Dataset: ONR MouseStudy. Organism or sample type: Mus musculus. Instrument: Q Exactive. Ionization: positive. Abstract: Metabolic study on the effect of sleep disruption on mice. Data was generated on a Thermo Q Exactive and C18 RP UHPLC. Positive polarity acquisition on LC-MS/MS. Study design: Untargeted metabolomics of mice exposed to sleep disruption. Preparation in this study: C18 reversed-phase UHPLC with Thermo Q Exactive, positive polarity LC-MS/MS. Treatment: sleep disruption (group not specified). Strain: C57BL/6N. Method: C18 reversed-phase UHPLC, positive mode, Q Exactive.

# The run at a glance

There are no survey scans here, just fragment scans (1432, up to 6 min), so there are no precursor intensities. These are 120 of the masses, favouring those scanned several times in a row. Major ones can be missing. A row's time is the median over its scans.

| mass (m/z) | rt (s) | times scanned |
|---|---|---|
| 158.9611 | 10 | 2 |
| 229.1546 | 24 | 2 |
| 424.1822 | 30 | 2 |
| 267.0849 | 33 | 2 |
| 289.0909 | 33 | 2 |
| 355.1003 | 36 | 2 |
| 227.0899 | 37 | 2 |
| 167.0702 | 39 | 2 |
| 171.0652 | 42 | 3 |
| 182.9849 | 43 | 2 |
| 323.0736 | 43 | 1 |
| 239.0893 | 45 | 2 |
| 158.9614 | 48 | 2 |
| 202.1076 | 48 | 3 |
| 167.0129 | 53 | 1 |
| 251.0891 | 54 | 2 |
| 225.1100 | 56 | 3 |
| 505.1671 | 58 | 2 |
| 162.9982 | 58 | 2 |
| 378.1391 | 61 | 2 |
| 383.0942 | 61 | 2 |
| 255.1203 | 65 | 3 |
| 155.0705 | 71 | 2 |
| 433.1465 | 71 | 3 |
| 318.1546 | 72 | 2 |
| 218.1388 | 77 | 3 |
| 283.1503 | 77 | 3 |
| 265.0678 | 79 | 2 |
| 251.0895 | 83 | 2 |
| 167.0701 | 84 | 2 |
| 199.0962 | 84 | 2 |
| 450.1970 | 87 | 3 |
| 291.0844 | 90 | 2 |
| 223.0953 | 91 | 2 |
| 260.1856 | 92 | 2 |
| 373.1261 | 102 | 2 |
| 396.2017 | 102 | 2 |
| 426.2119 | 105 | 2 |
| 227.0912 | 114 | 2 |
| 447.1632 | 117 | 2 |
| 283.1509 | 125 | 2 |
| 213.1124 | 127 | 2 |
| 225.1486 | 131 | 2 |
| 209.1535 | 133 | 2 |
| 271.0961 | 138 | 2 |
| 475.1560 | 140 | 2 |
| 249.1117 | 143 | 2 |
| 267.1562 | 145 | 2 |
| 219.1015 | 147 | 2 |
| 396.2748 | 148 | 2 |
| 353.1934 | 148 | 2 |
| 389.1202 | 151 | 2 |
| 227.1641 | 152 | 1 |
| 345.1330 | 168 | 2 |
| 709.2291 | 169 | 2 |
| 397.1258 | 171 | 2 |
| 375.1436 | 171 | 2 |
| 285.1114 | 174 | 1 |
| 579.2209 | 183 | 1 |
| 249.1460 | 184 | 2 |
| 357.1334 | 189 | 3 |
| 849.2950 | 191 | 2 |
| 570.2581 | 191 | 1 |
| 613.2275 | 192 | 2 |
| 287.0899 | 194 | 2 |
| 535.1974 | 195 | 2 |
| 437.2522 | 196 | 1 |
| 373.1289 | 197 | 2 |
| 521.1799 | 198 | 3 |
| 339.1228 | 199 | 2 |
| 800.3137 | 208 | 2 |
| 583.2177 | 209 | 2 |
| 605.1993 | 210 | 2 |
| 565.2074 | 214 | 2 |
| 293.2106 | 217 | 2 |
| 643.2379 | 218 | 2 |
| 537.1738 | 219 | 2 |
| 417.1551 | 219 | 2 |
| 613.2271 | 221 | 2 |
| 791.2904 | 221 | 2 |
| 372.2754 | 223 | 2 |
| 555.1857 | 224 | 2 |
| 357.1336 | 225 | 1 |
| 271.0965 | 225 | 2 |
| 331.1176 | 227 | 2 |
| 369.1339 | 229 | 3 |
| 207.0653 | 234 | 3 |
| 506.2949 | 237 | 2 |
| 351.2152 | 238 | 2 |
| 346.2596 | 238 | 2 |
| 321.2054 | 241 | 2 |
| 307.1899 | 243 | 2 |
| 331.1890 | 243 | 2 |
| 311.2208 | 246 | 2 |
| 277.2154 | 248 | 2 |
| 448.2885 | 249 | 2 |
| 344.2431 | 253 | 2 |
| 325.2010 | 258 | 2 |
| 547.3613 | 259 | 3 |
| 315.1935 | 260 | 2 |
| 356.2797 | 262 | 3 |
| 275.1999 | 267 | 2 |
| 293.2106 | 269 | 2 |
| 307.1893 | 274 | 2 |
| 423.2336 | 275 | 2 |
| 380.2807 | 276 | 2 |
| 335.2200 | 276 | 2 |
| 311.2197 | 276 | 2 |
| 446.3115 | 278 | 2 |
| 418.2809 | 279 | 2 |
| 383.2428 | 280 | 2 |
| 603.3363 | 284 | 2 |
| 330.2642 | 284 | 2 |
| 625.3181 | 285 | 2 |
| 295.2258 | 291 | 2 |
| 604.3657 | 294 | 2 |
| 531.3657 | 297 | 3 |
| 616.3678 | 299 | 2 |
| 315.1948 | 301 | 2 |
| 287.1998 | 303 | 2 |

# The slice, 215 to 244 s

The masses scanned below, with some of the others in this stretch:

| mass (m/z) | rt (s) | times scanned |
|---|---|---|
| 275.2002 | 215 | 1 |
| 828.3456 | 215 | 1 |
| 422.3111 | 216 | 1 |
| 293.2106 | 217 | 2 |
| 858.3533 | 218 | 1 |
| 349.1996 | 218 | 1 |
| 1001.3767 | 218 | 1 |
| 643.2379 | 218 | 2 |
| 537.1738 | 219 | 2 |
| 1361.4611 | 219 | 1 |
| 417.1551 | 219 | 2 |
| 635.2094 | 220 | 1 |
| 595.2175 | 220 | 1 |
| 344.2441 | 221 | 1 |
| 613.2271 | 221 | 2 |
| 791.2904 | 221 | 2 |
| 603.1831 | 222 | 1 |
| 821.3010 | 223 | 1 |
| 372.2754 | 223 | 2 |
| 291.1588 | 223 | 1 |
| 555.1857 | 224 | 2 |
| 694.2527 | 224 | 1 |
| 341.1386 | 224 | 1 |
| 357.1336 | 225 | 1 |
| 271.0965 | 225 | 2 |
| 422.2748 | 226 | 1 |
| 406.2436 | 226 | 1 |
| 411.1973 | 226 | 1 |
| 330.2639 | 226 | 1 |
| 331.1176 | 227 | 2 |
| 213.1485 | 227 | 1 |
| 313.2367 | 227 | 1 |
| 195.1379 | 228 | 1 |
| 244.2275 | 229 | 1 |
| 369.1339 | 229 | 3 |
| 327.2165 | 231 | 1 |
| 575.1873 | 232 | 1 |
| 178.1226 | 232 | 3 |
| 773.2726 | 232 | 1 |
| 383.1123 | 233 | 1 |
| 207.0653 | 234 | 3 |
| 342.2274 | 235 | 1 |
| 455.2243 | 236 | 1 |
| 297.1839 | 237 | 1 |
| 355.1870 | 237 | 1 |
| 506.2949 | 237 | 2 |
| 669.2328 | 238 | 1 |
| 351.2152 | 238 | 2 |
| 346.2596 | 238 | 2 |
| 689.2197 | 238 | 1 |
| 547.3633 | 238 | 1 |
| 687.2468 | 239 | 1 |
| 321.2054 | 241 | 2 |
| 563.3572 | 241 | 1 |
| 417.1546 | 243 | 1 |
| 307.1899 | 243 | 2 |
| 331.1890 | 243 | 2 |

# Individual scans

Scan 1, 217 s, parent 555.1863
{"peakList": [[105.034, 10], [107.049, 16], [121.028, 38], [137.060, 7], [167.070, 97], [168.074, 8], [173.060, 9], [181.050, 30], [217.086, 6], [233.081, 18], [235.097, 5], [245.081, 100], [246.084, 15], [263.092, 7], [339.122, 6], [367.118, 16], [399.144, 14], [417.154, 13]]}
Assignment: C29H31O11+; most likely C29H30O11 as [M+H]+. No structure assigned.
Peaks:
  105.034: C7H5O+
  107.049: C7H7O+
  121.028: C7H5O2+
  137.060: C8H9O2+
  167.070: C9H11O3+
  173.060: C11H9O2+
  181.050: C9H9O4+
  217.086: C13H13O3+
  233.081: C13H13O4+
  235.097: C13H15O4+
  245.081: C14H13O4+
  263.092: C14H15O5+
  339.122: C20H19O5+
  367.118: C21H19O6+
  399.144: C22H23O7+
  417.154: C22H25O8+

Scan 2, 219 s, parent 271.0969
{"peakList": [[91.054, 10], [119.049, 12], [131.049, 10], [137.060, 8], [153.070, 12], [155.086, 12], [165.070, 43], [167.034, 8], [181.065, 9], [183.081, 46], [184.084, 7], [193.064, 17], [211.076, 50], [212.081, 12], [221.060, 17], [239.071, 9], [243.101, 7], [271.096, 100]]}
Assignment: The ion is C16H15O4+.
Peaks:
  91.054: C7H7+
  119.049: C8H7O+
  131.049: C9H7O+
  137.060: C8H9O2+
  153.070: C12H9+
  155.086: C12H11+
  165.070: C13H9+
  167.034: C8H7O4+
  181.065: C13H9O+ loss of C3H6O3
  183.081: C13H11O+ loss of C3H4O3
  193.064: C14H9O+ loss of C2H6O3
  211.076: C14H11O2+ loss of C2H4O2
  221.060: C15H9O2+
  239.071: C15H11O3+ loss of CH4O
  243.101: C15H15O3+ loss of CO
  271.096: C16H15O4+ precursor

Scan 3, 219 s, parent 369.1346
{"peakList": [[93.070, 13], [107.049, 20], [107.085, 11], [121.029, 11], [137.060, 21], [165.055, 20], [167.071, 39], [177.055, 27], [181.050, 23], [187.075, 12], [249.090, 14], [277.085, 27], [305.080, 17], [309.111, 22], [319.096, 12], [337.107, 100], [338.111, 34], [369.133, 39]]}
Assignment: The ion is C21H21O6+.
Peaks:
  93.070: C7H9+
  107.049: C7H7O+
  107.085: C8H11+
  121.029: C7H5O2+
  137.060: C8H9O2+
  165.055: C9H9O3+
  167.071: C9H11O3+
  177.055: C10H9O3+
  181.050: C9H9O4+
  187.075: C12H11O2+
  249.090: C17H13O2+
  277.085: C18H13O3+ loss of C3H8O3
  305.080: C19H13O4+
  309.111: C19H17O4+ loss of C2H4O2
  319.096: C20H15O4+
  337.107: C20H17O5+ loss of CH4O
  369.133: C21H21O6+ precursor

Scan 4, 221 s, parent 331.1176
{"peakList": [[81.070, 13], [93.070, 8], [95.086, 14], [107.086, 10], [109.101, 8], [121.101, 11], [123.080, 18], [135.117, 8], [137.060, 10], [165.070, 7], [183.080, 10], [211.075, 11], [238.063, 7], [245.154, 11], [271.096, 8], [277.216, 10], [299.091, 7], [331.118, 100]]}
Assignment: Ion formula probably C18H19O6+.
Peaks:
  81.070: C6H9+
  93.070: C7H9+
  95.086: C7H11+
  107.086: C8H11+
  109.101: C8H13+
  121.101: C9H13+
  123.080: C8H11O+
  135.117: C10H15+
  137.060: C8H9O2+
  165.070: C13H9+
  183.080: C13H11O+
  211.075: C14H11O2+
  238.063: C15H10O3+•
  271.096: C16H15O4+ loss of C2H4O2
  299.091: C17H15O5+ loss of CH4O
  331.118: C18H19O6+ precursor

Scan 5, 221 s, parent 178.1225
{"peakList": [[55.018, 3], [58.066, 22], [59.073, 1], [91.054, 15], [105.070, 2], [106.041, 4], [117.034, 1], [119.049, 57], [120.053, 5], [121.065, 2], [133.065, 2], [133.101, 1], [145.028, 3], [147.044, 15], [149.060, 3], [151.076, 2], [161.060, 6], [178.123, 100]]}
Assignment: The ion is C11H16NO+.
Possible structures for C11H16NO [M]+ (probability):
  (2-formylphenyl)methyl-trimethylazanium, C[N+](C)(C)Cc1ccccc1C=O 16%
  trimethyl(phenacyl)azanium, C[N+](C)(C)CC(=O)c1ccccc1 9%
  (3-formylphenyl)methyl-trimethylazanium, C[N+](C)(C)Cc1cccc(C=O)c1 6%
  something else 69%
Peaks:
  55.018: C3H3O+
  58.066: C3H8N+
  91.054: C7H7+ loss of C4H9NO
  119.049: C8H7O+ loss of C3H9N
  178.123: C11H16NO+ precursor

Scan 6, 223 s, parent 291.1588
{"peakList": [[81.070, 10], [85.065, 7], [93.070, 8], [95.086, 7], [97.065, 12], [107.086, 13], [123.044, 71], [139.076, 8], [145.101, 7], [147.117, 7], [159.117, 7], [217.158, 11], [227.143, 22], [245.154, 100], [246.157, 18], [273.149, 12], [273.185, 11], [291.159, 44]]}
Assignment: The ion is C17H23O4+.
Peaks:
  81.070: C6H9+
  85.065: C5H9O+
  93.070: C7H9+
  95.086: C7H11+
  97.065: C6H9O+
  107.086: C8H11+
  123.044: C7H7O2+
  139.076: C8H11O2+
  145.101: C11H13+
  147.117: C11H15+
  159.117: C12H15+
  217.158: C15H21O+ loss of C2H2O3
  227.143: C16H19O+ loss of CH2O2 + H2O
  245.154: C16H21O2+ loss of CH2O2
  273.149: C17H21O3+ loss of H2O
  291.159: C17H23O4+ precursor

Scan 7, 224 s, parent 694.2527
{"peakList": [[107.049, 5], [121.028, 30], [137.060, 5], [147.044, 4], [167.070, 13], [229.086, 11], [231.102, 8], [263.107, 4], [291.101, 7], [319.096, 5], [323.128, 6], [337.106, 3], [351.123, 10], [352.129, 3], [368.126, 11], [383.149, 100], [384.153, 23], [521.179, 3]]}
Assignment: C36H40NO13+; most likely C36H36O13 as [M+NH4]+. No structure assigned.
Peaks:
  107.049: C7H7O+
  121.028: C7H5O2+
  137.060: C8H9O2+
  147.044: C9H7O2+
  167.070: C9H11O3+
  229.086: C14H13O3+
  231.102: C14H15O3+
  263.107: C18H15O2+
  291.101: C19H15O3+
  319.096: C20H15O4+
  323.128: C20H19O4+
  351.123: C21H19O5+
  368.126: C24H18NO3+
  383.149: C22H23O6+

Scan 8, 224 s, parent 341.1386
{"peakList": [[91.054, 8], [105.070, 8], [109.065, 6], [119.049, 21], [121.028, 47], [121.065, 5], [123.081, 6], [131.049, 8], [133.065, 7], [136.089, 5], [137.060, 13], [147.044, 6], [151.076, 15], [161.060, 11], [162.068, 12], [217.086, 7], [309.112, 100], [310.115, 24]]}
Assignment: The ion is C20H21O5+.
Peaks:
  91.054: C7H7+
  105.070: C8H9+
  109.065: C7H9O+
  119.049: C8H7O+
  121.028: C7H5O2+
  121.065: C8H9O+
  123.081: C8H11O+
  131.049: C9H7O+
  133.065: C9H9O+
  137.060: C8H9O2+
  147.044: C9H7O2+
  151.076: C9H11O2+
  161.060: C10H9O2+
  162.068: C10H10O2+•
  217.086: C13H13O3+
  309.112: C19H17O4+ loss of CH4O

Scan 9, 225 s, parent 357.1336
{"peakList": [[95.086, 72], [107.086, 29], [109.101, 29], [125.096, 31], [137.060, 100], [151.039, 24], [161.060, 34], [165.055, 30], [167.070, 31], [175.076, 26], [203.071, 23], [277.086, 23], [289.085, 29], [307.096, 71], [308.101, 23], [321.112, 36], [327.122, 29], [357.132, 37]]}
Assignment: The ion is C20H21O6+.
Peaks:
  95.086: C7H11+
  107.086: C8H11+
  109.101: C8H13+
  125.096: C8H13O+
  137.060: C8H9O2+
  151.039: C8H7O3+
  161.060: C10H9O2+
  165.055: C9H9O3+
  167.070: C9H11O3+
  175.076: C11H11O2+
  203.071: C12H11O3+
  277.086: C18H13O3+
  289.085: C19H13O3+
  307.096: C19H15O4+
  321.112: C20H17O4+ loss of 2 H2O
  327.122: C19H19O5+ loss of CH2O
  357.132: C20H21O6+ precursor

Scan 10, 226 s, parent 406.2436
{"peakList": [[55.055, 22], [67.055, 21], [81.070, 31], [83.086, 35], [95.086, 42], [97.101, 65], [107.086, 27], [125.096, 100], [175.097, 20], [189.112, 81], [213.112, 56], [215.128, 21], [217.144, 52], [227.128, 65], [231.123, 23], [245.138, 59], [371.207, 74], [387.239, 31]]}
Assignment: Losses from the precursor: H2O + NH3 to 371.207. Ranked ion formulas (unconfirmed): C19H36NO8+, score 0.72. The first would be C19H32O8 as [M+NH4]+. Under C19H36NO8+: assigned product ions: 371.207 C19H31O7+, 245.138 C12H21O5+, 231.123 C11H19O5+, 227.128 C12H19O4+, 217.144 C11H21O4+, 215.128 C11H19O4+, 213.112 C11H17O4+, 189.112 C9H17O4+, 175.097 C8H15O4+, 125.096 C8H13O+, 107.086 C8H11+, 97.101 C7H13+, 95.086 C7H11+, 83.086 C6H11+, 81.070 C6H9+, 67.055 C5H7+, 55.055 C4H7+.

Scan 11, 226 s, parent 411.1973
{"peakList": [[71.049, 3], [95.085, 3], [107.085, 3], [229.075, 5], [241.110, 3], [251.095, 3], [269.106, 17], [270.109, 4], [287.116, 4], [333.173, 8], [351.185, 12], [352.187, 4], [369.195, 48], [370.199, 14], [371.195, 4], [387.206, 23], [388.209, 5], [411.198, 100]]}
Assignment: Fragments with one fitting formula: 107.085 C8H11+, 95.085 C7H11+, 71.049 C4H7O+.

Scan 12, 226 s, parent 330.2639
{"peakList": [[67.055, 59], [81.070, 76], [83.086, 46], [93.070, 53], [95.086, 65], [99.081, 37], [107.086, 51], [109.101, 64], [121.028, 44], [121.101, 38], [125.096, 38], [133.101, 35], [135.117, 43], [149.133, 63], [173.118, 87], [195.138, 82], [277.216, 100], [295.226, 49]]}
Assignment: C18H36NO4+; most likely C18H32O4 as [M+NH4]+. No structure assigned.
Peaks:
  67.055: C5H7+
  81.070: C6H9+
  83.086: C6H11+
  93.070: C7H9+
  95.086: C7H11+
  99.081: C6H11O+
  107.086: C8H11+
  109.101: C8H13+
  121.028: C7H5O2+
  121.101: C9H13+
  125.096: C8H13O+
  133.101: C10H13+
  135.117: C10H15+
  149.133: C11H17+
  173.118: C9H17O3+
  277.216: C18H29O2+ loss of 2 H2O + NH3
  295.226: C18H31O3+ loss of H2O + NH3

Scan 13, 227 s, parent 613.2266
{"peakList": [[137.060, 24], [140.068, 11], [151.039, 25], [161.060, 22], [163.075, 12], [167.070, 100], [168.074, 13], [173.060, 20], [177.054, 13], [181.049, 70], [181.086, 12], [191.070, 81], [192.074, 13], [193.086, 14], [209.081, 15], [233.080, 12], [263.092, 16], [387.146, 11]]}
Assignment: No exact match. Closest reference: HDPP-syringaresinol, COc1cc(C(=O)C(CO)Oc2c(OC)cc(C3OCC4C(c5cc(OC)c(O)c(OC)c5)OCC34)cc2OC)cc(OC)c1O ([M+H]+ 643.2385), shifted by -30.0106 (-CH2O). Likely C32H36O12, observed as [M+H]+. The scaffold is a hypothesis.
Peaks:
  137.060: C8H9O2+
  151.039: C8H7O3+
  161.060: C10H9O2+
  163.075: C10H11O2+
  167.070: C9H11O3+
  173.060: C11H9O2+
  177.054: C10H9O3+
  181.049: C9H9O4+
  191.070: C11H11O3+
  193.086: C11H13O3+
  209.081: C11H13O4+
  233.080: C13H13O4+
  263.092: C14H15O5+
  387.146: C21H23O7+

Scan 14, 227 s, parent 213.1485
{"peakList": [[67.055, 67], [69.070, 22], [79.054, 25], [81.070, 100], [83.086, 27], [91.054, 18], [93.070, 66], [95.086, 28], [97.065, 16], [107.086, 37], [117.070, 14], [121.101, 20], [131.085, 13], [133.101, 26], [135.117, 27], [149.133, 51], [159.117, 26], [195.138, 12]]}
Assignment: The ion is C12H21O3+.
Peaks:
  67.055: C5H7+
  69.070: C5H9+
  79.054: C6H7+
  81.070: C6H9+
  83.086: C6H11+
  91.054: C7H7+
  93.070: C7H9+
  95.086: C7H11+
  97.065: C6H9O+
  107.086: C8H11+
  117.070: C9H9+
  121.101: C9H13+ loss of C3H8O3
  131.085: C10H11+
  133.101: C10H13+
  135.117: C10H15+ loss of C2H6O3
  149.133: C11H17+ loss of CH2O2 + H2O
  159.117: C12H15+ loss of 3 H2O
  195.138: C12H19O2+ loss of H2O

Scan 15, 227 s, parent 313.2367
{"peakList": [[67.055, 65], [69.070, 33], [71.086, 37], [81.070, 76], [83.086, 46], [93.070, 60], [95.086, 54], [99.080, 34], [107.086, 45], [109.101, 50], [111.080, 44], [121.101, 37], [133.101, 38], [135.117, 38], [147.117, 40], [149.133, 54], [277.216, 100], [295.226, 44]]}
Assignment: Comes out with scan 12, and the two masses fit one molecule, C18H32O4, as [M+NH4]+ there and [M+H]+ here. That would make the ion C18H33O4+.
Peaks:
  67.055: C5H7+
  69.070: C5H9+
  71.086: C5H11+
  81.070: C6H9+
  83.086: C6H11+
  93.070: C7H9+
  95.086: C7H11+
  99.080: C6H11O+
  107.086: C8H11+
  109.101: C8H13+
  111.080: C7H11O+
  121.101: C9H13+
  133.101: C10H13+
  135.117: C10H15+
  147.117: C11H15+
  149.133: C11H17+
  277.216: C18H29O2+ loss of 2 H2O
  295.226: C18H31O3+ loss of H2O

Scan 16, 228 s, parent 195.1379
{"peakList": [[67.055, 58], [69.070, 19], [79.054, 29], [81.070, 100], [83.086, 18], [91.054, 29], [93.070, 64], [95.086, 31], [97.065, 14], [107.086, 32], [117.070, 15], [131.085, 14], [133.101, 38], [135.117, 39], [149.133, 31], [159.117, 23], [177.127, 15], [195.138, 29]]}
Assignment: The ion is C12H19O2+.
Peaks:
  67.055: C5H7+
  69.070: C5H9+
  79.054: C6H7+
  81.070: C6H9+
  83.086: C6H11+
  91.054: C7H7+
  93.070: C7H9+
  95.086: C7H11+
  97.065: C6H9O+ loss of C6H10O
  107.086: C8H11+ loss of C4H8O2
  117.070: C9H9+
  131.085: C10H11+
  133.101: C10H13+ loss of C2H6O2
  135.117: C10H15+ loss of C2H4O2
  149.133: C11H17+ loss of CH2O2
  159.117: C12H15+ loss of 2 H2O
  177.127: C12H17O+ loss of H2O
  195.138: C12H19O2+ precursor

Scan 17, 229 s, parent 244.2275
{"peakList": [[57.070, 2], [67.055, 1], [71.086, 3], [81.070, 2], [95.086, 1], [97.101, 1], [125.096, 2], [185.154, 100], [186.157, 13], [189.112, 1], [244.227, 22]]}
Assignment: C14H30NO2+; most likely C14H30NO2 as [M]+. No structure assigned. Likely class: Organonitrogen compounds.
Possible structures for C14H30NO2 [M]+ (probability):
  trimethyl(2-nonanoyloxyethyl)azanium, CCCCCCCCC(=O)OCC[N+](C)(C)C (in silico) 23%
  something else 77%
Peaks:
  185.154: C11H21O2+ loss of C3H9N
  244.227: C14H30NO2+ precursor

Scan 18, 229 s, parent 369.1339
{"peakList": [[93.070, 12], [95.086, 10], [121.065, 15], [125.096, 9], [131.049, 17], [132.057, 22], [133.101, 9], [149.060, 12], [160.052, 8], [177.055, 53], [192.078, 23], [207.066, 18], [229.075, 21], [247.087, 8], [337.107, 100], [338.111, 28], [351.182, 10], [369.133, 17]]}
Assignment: The ion is C21H21O6+.
Peaks:
  93.070: C7H9+
  95.086: C7H11+
  121.065: C8H9O+
  125.096: C8H13O+
  131.049: C9H7O+
  132.057: C9H8O+•
  133.101: C10H13+
  149.060: C9H9O2+
  177.055: C10H9O3+
  192.078: C11H12O3+•
  207.066: C11H11O4+
  337.107: C20H17O5+ loss of CH4O
  369.133: C21H21O6+ precursor

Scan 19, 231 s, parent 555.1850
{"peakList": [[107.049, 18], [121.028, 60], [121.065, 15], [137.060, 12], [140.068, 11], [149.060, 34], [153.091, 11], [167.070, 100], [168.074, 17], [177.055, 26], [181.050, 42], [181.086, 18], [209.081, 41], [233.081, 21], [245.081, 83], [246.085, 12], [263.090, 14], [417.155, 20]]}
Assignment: C29H31O11+; most likely C29H30O11 as [M+H]+. No structure assigned.
Peaks:
  107.049: C7H7O+
  121.028: C7H5O2+
  121.065: C8H9O+
  137.060: C8H9O2+
  149.060: C9H9O2+
  153.091: C9H13O2+
  167.070: C9H11O3+
  177.055: C10H9O3+
  181.050: C9H9O4+
  181.086: C10H13O3+
  209.081: C11H13O4+
  233.081: C13H13O4+
  245.081: C14H13O4+
  263.090: C14H15O5+
  417.155: C22H25O8+

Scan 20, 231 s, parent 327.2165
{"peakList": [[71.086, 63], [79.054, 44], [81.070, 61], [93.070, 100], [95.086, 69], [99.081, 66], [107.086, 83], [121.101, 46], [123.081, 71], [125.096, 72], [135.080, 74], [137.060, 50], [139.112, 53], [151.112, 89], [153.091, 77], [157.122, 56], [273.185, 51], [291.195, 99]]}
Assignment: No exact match. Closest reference: FA 18:2;O3 ([M+H-H2O]+ 311.2217), shifted by +15.9949 (+O). That gives C18H31O5+. Treat the relationship as a lead only.
Peaks:
  79.054: C6H7+
  81.070: C6H9+
  93.070: C7H9+
  95.086: C7H11+
  99.081: C6H11O+
  107.086: C8H11+
  121.101: C9H13+
  123.081: C8H11O+
  125.096: C8H13O+
  135.080: C9H11O+
  139.112: C9H15O+
  151.112: C10H15O+
  153.091: C9H13O2+
  273.185: C18H25O2+ loss of 3 H2O
  291.195: C18H27O3+ loss of 2 H2O

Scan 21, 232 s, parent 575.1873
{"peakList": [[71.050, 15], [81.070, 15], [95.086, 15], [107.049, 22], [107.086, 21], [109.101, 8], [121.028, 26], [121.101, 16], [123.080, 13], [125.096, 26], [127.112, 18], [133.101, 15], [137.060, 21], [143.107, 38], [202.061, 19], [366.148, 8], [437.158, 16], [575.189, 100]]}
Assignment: Fragments with one fitting formula: 143.107 C8H15O2+, 133.101 C10H13+, 127.112 C8H15O+, 123.080 C8H11O+, 121.101 C9H13+, 109.101 C8H13+, 107.086 C8H11+, 107.049 C7H7O+, 95.086 C7H11+, 81.070 C6H9+, 71.050 C4H7O+. Ranked ion formulas (unconfirmed): C27H31N2O12+, score 0.14.

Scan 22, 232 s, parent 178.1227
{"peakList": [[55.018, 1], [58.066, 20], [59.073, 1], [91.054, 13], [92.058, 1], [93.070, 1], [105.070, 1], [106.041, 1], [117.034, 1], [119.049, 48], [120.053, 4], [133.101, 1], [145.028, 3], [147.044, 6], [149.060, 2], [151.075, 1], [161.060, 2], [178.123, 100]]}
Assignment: The ion is C11H16NO+.
Possible structures for C11H16NO [M]+ (probability):
  (2-formylphenyl)methyl-trimethylazanium, C[N+](C)(C)Cc1ccccc1C=O 16%
  trimethyl(phenacyl)azanium, C[N+](C)(C)CC(=O)c1ccccc1 9%
  (3-formylphenyl)methyl-trimethylazanium, C[N+](C)(C)Cc1cccc(C=O)c1 6%
  something else 69%
Peaks:
  58.066: C3H8N+
  91.054: C7H7+ loss of C4H9NO
  119.049: C8H7O+ loss of C3H9N
  178.123: C11H16NO+ precursor

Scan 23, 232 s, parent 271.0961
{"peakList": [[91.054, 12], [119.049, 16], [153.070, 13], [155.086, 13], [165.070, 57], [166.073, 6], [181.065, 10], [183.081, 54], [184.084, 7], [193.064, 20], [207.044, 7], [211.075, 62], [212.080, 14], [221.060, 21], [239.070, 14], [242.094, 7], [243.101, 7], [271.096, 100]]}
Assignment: The ion is C16H15O4+.
Peaks:
  91.054: C7H7+
  119.049: C8H7O+
  153.070: C12H9+
  155.086: C12H11+
  165.070: C13H9+
  181.065: C13H9O+ loss of C3H6O3
  183.081: C13H11O+ loss of C3H4O3
  193.064: C14H9O+ loss of C2H6O3
  211.075: C14H11O2+ loss of C2H4O2
  221.060: C15H9O2+
  239.070: C15H11O3+ loss of CH4O
  242.094: C15H14O3+•
  243.101: C15H15O3+ loss of CO
  271.096: C16H15O4+ precursor

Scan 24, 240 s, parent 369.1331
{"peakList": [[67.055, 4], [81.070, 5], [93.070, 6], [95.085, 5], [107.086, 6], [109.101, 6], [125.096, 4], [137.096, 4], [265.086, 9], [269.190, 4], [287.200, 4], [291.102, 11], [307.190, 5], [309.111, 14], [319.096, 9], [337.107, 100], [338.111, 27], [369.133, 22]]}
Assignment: The ion is C21H21O6+.
Peaks:
  67.055: C5H7+
  81.070: C6H9+
  93.070: C7H9+
  95.085: C7H11+
  107.086: C8H11+
  109.101: C8H13+
  125.096: C8H13O+
  265.086: C17H13O3+
  291.102: C19H15O3+ loss of C2H6O3
  309.111: C19H17O4+ loss of C2H4O2
  319.096: C20H15O4+
  337.107: C20H17O5+ loss of CH4O
  369.133: C21H21O6+ precursor

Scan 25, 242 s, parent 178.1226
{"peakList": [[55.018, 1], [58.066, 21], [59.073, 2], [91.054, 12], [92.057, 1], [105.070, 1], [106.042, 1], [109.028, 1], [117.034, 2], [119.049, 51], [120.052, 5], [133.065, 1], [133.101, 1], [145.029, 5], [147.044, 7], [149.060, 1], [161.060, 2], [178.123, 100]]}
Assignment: The ion is C11H16NO+.
Possible structures for C11H16NO [M]+ (probability):
  (2-formylphenyl)methyl-trimethylazanium, C[N+](C)(C)Cc1ccccc1C=O 16%
  trimethyl(phenacyl)azanium, C[N+](C)(C)CC(=O)c1ccccc1 9%
  (3-formylphenyl)methyl-trimethylazanium, C[N+](C)(C)Cc1cccc(C=O)c1 6%
  something else 69%
Peaks:
  58.066: C3H8N+
  91.054: C7H7+ loss of C4H9NO
  119.049: C8H7O+ loss of C3H9N
  178.123: C11H16NO+ precursor

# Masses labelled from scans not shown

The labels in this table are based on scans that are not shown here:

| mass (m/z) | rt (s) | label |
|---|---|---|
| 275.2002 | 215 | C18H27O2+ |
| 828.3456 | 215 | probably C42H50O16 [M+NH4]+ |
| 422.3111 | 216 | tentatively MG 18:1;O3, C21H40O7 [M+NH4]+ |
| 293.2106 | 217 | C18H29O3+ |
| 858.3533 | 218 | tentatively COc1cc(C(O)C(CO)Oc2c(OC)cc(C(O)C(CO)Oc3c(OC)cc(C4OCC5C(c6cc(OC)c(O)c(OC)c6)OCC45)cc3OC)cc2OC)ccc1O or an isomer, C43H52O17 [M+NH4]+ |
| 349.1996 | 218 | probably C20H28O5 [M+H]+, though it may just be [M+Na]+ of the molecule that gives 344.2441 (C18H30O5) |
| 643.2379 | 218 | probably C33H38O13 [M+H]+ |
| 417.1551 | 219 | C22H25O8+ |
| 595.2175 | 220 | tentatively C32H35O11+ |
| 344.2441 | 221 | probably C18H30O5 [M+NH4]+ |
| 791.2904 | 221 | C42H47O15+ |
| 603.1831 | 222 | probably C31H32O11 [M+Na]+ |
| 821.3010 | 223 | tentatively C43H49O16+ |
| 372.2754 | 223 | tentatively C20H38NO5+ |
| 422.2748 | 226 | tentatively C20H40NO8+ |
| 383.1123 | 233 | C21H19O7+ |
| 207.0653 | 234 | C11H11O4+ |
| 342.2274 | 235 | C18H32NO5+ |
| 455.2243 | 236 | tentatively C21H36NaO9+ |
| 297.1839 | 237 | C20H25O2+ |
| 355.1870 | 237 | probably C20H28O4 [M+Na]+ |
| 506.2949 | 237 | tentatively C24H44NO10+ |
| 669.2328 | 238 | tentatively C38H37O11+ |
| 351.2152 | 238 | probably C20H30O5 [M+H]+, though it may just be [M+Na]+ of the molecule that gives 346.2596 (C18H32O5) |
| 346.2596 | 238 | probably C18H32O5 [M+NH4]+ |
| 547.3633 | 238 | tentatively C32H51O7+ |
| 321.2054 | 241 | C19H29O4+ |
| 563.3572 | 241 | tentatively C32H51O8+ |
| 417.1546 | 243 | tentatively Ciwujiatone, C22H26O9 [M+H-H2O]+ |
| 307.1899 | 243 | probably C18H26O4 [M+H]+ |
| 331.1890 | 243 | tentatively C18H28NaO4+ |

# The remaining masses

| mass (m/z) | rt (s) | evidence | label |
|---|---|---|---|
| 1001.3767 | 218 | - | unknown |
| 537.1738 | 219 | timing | probably [M+H-H2O]+ of the molecule that gives 555.1857 (C29H30O11) |
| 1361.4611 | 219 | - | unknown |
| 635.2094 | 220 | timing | probably [M+Na]+ of the molecule that gives 613.2271 (C32H36O12) |
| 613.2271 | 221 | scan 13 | probably C32H36O12 [M+H]+ |
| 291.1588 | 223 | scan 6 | C17H23O4+ |
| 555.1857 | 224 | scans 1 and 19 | probably C29H30O11 [M+H]+ |
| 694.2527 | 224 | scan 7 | probably C36H36O13 [M+NH4]+ |
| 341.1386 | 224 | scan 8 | C20H21O5+ |
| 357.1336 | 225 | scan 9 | C20H21O6+ |
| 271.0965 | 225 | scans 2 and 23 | C16H15O4+ |
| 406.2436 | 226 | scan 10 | unknown |
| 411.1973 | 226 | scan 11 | unknown |
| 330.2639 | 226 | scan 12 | probably C18H32O4 [M+NH4]+ |
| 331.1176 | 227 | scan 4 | tentatively C18H19O6+ |
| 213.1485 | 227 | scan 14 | C12H21O3+ |
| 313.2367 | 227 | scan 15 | C18H33O4+ |
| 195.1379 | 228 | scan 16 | C12H19O2+ |
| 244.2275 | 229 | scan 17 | probably C14H30NO2 [M]+ |
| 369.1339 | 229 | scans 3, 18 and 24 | C21H21O6+ |
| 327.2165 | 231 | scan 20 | C18H31O5+ |
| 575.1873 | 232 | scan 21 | unknown |
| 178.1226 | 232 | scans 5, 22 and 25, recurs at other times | C11H16NO+ (perhaps background, or a peak's tail) |
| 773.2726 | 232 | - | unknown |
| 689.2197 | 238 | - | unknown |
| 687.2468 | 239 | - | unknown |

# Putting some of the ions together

- At 221 s, 2 masses probably come from one molecule, C32H36O12: 613.2271 [M+H]+ and 635.2094 [M+Na]+.
- At 224 s, 2 masses probably come from one molecule, C29H30O11: 555.1857 [M+H]+ and 537.1738 [M+H-H2O]+.